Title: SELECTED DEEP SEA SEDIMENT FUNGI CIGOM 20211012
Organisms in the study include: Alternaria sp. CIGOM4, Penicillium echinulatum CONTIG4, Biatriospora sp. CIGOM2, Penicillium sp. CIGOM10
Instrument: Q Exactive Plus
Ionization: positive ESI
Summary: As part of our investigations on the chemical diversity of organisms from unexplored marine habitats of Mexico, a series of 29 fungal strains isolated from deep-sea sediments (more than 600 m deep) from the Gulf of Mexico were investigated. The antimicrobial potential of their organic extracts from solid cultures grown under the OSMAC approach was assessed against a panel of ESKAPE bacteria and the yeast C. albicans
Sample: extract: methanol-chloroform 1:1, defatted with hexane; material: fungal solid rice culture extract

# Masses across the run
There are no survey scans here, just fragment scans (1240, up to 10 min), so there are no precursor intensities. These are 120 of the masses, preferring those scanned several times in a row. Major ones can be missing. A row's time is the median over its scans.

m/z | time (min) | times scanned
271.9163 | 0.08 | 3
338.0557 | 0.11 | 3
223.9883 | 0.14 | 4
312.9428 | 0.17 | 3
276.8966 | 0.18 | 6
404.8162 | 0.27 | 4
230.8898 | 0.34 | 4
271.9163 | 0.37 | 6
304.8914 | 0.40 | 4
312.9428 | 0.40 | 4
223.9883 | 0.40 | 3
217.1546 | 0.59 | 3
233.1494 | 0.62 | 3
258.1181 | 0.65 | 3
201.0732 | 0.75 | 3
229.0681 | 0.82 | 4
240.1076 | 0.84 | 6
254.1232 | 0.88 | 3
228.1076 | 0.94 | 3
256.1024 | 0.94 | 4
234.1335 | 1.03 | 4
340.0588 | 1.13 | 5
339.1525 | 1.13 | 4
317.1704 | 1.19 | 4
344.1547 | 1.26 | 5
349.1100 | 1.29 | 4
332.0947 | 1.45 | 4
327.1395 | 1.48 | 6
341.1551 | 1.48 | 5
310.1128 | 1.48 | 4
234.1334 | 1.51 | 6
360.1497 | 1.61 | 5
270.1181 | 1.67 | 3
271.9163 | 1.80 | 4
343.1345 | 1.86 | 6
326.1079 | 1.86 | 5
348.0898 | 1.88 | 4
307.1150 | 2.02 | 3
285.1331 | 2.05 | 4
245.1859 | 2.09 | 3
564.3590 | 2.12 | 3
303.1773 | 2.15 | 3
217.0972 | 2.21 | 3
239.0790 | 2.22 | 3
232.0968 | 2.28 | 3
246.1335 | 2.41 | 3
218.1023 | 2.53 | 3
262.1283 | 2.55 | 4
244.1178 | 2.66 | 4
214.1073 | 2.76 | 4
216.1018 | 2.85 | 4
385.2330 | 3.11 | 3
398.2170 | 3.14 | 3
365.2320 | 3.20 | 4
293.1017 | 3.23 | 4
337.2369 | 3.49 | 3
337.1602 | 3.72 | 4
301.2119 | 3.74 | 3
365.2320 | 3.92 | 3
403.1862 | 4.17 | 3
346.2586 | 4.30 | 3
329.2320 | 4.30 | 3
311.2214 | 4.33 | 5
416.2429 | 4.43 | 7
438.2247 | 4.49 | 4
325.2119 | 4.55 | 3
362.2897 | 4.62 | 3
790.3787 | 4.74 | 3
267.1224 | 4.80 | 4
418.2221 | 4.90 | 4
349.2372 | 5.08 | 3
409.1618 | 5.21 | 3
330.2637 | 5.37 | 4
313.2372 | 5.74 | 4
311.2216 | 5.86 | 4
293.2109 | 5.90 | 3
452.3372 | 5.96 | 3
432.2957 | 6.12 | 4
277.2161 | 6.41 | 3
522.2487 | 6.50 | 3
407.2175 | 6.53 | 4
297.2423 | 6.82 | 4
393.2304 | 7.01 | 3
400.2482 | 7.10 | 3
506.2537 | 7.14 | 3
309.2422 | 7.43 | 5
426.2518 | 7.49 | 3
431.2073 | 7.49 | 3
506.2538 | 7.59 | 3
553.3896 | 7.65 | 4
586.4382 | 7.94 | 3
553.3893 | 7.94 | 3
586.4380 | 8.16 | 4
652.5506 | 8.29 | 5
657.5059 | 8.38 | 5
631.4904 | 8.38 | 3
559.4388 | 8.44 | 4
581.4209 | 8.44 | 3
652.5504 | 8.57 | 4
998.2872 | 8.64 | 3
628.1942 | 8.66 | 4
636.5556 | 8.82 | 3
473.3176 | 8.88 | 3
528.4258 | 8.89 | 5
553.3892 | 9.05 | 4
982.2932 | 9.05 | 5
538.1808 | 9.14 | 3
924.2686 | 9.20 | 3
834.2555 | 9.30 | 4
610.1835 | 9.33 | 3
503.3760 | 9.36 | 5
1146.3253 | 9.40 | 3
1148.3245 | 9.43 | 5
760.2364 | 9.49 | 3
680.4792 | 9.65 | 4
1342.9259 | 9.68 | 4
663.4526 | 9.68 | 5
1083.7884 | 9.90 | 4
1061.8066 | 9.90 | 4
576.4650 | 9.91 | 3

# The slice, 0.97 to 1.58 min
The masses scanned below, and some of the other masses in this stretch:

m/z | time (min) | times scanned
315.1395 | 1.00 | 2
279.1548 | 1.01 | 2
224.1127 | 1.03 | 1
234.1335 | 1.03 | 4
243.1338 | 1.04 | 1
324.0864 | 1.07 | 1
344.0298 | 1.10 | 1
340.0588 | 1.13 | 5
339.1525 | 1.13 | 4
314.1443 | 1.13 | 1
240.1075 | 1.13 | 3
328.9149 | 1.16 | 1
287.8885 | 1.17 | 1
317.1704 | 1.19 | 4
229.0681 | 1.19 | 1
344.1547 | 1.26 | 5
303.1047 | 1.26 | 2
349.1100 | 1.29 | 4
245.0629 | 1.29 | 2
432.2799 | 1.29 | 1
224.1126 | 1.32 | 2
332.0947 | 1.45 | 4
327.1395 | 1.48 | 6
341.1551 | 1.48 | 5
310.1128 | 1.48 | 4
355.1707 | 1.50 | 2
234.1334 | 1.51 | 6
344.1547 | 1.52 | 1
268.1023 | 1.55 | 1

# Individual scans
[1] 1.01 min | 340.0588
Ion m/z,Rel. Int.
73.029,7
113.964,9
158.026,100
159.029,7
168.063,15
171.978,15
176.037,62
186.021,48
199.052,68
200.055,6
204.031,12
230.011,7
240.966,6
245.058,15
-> Small ions: 73.029 C3H5O2+. Formula: undetermined. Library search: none.

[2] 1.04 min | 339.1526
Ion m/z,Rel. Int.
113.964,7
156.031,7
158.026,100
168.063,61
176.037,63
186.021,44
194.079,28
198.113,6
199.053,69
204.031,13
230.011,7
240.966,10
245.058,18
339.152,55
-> Ion formula probably C14H24N2NaO6+. This ion alone may not settle the call.

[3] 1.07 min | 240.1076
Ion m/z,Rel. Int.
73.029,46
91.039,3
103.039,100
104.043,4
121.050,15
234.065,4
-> C8H18NO7+; most likely C8H14O7 as [M+NH4]+. No structure assigned. Estimated probability 0.98.
Possible structures for C8H14O7 [M+NH4]+ (probability): acetyloxymethoxymethoxymethoxymethyl acetate, CC(=O)OCOCOCOCOC(C)=O: 0.26 | O=C(CCO)OCOCOC(=O)CCO (in silico): 0.03 | O=CC(OCCO)OC(C=O)OCCO: 0.03 | none of these: 0.68
Annotated peaks: 73.029 = C3H5O2+ | 103.039 = C4H7O3+ | 121.050 = C4H9O4+

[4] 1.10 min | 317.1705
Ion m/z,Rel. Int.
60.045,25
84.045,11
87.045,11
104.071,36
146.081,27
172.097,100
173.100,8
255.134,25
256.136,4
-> Ion formula probably C14H25N2O6+. Estimated probability 0.83.
Annotated peaks: 60.045 = C2H6NO+ | 84.045 = C4H6NO+ | 87.045 = C4H7O2+ | 104.071 = C4H10NO2+ | 146.081 = C6H12NO3+ | 172.097 = C8H14NO3+ | 255.134 = C12H19N2O4+ (loss of C2H6O2)

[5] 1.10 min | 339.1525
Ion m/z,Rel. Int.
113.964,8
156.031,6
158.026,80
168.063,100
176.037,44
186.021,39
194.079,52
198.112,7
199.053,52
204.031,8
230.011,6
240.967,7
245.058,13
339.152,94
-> Ion formula probably C14H24N2NaO6+. This ion alone may not settle the call.

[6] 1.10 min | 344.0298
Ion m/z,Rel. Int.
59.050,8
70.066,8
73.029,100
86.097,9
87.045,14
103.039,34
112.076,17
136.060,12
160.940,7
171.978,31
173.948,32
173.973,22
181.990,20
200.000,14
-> Small ions: 112.076 C6H10NO+, 103.039 C4H7O3+, 87.045 C4H7O2+, 86.097 C5H12N+. Formula: undetermined. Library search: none.

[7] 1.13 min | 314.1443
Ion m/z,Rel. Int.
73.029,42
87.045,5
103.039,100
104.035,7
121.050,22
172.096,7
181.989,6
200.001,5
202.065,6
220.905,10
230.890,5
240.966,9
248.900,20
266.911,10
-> Ion formula probably C11H24NO9+. Estimated probability 0.55.
Possible structures for C11H20O9 [M+NH4]+ (probability): COC1OCC(O)C(OC2OC(CO)C(O)C2O)C1O: 0.07 | COC1C(CO)OC(O)C1OC1OCC(O)C(O)C1O: 0.03 | OCC1OC(CO)C(OC2OCC(O)C(O)C2O)C1O: 0.03 | none of these: 0.87
Annotated peaks: 73.029 = C3H5O2+ | 87.045 = C4H7O2+ | 103.039 = C4H7O3+ | 121.050 = C4H9O4+ | 172.096 = C8H14NO3+

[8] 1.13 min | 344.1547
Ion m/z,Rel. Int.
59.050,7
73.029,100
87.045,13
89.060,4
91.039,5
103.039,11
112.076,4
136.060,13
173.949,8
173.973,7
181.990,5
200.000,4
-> Small ions: 103.039 C4H7O3+, 91.039 C3H7O3+, 87.045 C4H7O2+. Formula: undetermined. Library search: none.

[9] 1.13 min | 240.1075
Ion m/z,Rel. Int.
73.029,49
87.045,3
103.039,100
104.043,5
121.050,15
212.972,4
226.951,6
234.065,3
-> C8H18NO7+; most likely C8H14O7 as [M+NH4]+. No structure assigned. Estimated probability 0.98.
Possible structures for C8H14O7 [M+NH4]+ (probability): acetyloxymethoxymethoxymethoxymethyl acetate, CC(=O)OCOCOCOCOC(C)=O: 0.26 | O=C(CCO)OCOCOC(=O)CCO (in silico): 0.03 | O=CC(OCCO)OC(C=O)OCCO: 0.03 | none of these: 0.68
Annotated peaks: 73.029 = C3H5O2+ | 103.039 = C4H7O3+ | 121.050 = C4H9O4+

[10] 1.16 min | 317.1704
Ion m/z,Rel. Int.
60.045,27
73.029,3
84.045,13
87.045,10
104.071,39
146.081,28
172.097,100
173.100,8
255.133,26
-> Ion formula probably C14H25N2O6+. Estimated probability 0.83.
Annotated peaks: 60.045 = C2H6NO+ | 84.045 = C4H6NO+ | 87.045 = C4H7O2+ | 104.071 = C4H10NO2+ | 146.081 = C6H12NO3+ | 172.097 = C8H14NO3+

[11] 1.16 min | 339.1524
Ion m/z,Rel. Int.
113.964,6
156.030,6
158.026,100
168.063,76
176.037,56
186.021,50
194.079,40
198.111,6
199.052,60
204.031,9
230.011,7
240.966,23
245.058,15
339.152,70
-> Ion formula probably C14H24N2NaO6+. This ion alone may not settle the call.

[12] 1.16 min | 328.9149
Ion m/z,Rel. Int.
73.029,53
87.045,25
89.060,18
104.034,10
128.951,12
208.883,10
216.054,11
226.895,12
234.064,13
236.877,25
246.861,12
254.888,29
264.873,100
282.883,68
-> Likely inorganic or metal-containing ion. Estimated probability 0.80.

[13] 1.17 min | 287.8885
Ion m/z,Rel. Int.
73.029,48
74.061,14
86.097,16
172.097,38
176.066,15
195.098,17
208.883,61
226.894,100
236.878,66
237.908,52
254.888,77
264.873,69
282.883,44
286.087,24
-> Small ions: 86.097 C5H12N+. Often a marker: 86.097 (leucine or isoleucine immonium); isomers are possible. Formula: undetermined. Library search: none.

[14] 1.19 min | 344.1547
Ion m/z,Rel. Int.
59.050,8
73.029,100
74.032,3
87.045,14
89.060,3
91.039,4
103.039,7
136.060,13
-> Small ions: 103.039 C4H7O3+, 87.045 C4H7O2+. Formula: undetermined. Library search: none.

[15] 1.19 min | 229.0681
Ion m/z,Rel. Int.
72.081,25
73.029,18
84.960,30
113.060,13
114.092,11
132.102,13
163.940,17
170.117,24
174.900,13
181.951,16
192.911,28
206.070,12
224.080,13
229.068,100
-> Small ions: 113.060 C6H9O2+. Formula: undetermined. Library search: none.

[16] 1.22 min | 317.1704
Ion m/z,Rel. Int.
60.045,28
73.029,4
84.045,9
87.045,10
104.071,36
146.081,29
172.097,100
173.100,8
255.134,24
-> Ion formula probably C14H25N2O6+. Estimated probability 0.83.
Annotated peaks: 60.045 = C2H6NO+ | 73.029 = C3H5O2+ | 84.045 = C4H6NO+ | 87.045 = C4H7O2+ | 104.071 = C4H10NO2+ | 146.081 = C6H12NO3+ | 172.097 = C8H14NO3+ | 255.134 = C12H19N2O4+ (loss of C2H6O2)

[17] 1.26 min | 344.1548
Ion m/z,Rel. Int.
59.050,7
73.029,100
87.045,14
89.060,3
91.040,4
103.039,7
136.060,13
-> Ranked ion formulas (unconfirmed): C12H26NO10+, score 0.75. The first would be C12H22O10 as [M+NH4]+. If C12H26NO10+: fragments: 103.039 C4H7O3+, 91.040 C3H7O3+, 87.045 C4H7O2+, 73.029 C3H5O2+, 59.050 C3H7O+. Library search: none.

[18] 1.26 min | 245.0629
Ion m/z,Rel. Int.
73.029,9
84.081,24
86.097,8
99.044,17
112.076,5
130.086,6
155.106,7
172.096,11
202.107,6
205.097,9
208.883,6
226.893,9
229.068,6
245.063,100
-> Small ions: 99.044 C5H7O2+. Formula: undetermined. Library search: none.

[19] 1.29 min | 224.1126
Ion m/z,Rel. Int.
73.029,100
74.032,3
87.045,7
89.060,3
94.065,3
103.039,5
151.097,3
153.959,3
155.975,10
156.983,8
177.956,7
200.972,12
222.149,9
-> C8H18NO6+; most likely C8H14O6 as [M+NH4]+. No structure assigned. Estimated probability 0.92.
Possible structures for C8H14O6 [M+NH4]+ (probability): 2-[2-(2-formyloxyethoxy)ethoxy]ethyl formate, O=COCCOCCOCCOC=O: 0.18 | 2-[2-(1,3-dioxolan-2-yloxy)ethoxy]-1,3-dioxolane, C1COC(OCCOC2OCCO2)O1: 0.07 | none of these: 0.75
Annotated peaks: 73.029 = C3H5O2+ | 87.045 = C4H7O2+ | 103.039 = C4H7O3+

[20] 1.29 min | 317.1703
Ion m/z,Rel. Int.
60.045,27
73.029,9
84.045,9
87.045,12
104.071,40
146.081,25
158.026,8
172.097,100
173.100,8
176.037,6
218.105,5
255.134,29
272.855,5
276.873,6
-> Ion formula probably C14H25N2O6+. Estimated probability 0.83.
Annotated peaks: 60.045 = C2H6NO+ | 73.029 = C3H5O2+ | 84.045 = C4H6NO+ | 87.045 = C4H7O2+ | 104.071 = C4H10NO2+ | 146.081 = C6H12NO3+ | 172.097 = C8H14NO3+ | 255.134 = C12H19N2O4+ (loss of C2H6O2)

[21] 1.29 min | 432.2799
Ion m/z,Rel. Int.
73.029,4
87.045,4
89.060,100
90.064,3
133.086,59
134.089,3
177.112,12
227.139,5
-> [M+NH4]+ of C18H38O10, probably Nonaethylene glycol, OCCOCCOCCOCCOCCOCCOCCOCCOCCO. Estimated probability 0.86.
Possible structures for C18H38O10 [M+NH4]+ (probability): Nonaethylene glycol, OCCOCCOCCOCCOCCOCCOCCOCCOCCO: 0.86 | none of these: 0.14
Annotated peaks: 73.029 = C3H5O2+ | 87.045 = C4H7O2+ | 89.060 = C4H9O2+ (piece *CCOCCO) | 133.086 = C6H13O3+ (piece *CCOCCOCCO) | 177.112 = C8H17O4+ (piece *CCOCCOCCOCCO)

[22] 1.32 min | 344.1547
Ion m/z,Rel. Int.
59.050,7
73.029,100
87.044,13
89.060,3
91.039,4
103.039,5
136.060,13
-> Ranked ion formulas (unconfirmed): C12H26NO10+, score 0.73. The first would be C12H22O10 as [M+NH4]+. If C12H26NO10+: peaks explained: 103.039 C4H7O3+, 91.039 C3H7O3+, 87.044 C4H7O2+, 73.029 C3H5O2+, 59.050 C3H7O+. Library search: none.

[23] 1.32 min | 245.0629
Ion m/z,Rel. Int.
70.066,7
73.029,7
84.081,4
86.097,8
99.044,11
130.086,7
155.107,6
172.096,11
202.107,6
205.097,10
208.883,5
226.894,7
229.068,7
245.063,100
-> Small ions: 99.044 C5H7O2+. Formula: undetermined. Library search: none.

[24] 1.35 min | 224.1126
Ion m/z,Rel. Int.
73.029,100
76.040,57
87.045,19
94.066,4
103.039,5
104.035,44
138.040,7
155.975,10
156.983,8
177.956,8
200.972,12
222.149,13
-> Ion formula probably C8H18NO6+. Estimated probability 0.80.
Annotated peaks: 73.029 = C3H5O2+ | 76.040 = C2H6NO2+ | 87.045 = C4H7O2+ | 94.066 = C6H8N+ | 103.039 = C4H7O3+ | 104.035 = C3H6NO3+ | 138.040 = C3H8NO5+ (loss of C5H10O)

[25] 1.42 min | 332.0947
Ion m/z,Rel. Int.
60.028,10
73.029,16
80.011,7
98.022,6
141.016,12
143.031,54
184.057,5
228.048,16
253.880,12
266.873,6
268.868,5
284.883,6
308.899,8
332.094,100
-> Small ions: 73.029 C3H5O2+. Ranked ion formulas (unconfirmed): C11H19NNaO9+, score 0.20. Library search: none.

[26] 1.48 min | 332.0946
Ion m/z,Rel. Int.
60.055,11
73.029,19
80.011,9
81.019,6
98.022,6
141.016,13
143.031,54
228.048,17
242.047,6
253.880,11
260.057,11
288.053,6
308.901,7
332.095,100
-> Formula: undetermined. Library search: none.

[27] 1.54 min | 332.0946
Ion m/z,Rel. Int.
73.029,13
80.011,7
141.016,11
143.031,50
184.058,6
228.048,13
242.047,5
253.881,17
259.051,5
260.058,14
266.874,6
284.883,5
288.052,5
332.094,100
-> Small ions: 73.029 C3H5O2+. Formula: undetermined. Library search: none.

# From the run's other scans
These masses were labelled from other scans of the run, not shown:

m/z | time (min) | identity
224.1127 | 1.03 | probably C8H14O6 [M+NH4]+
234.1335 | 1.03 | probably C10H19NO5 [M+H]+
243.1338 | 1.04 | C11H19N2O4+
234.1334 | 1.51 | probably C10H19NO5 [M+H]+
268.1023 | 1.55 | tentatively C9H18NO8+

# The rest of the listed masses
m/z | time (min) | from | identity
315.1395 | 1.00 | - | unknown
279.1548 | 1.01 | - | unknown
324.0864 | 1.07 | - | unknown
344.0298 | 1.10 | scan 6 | unknown
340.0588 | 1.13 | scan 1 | unknown
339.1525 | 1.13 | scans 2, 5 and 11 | tentatively C14H24N2NaO6+
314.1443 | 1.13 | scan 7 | tentatively C11H24NO9+
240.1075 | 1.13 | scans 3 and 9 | probably C8H14O7 [M+NH4]+
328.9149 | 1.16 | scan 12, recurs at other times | probably an inorganic or metal-containing ion (perhaps background, or a peak's tail)
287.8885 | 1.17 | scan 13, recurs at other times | unknown (perhaps background, or a peak's tail)
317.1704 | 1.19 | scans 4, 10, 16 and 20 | tentatively C14H25N2O6+
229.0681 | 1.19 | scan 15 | unknown
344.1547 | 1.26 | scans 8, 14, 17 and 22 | unknown
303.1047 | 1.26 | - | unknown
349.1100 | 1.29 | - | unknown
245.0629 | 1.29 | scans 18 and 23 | unknown
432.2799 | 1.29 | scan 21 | likely Nonaethylene glycol, C18H38O10 [M+NH4]+, usually a lab contaminant
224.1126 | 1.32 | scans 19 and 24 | probably C8H14O6 [M+NH4]+
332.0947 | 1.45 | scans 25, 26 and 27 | unknown
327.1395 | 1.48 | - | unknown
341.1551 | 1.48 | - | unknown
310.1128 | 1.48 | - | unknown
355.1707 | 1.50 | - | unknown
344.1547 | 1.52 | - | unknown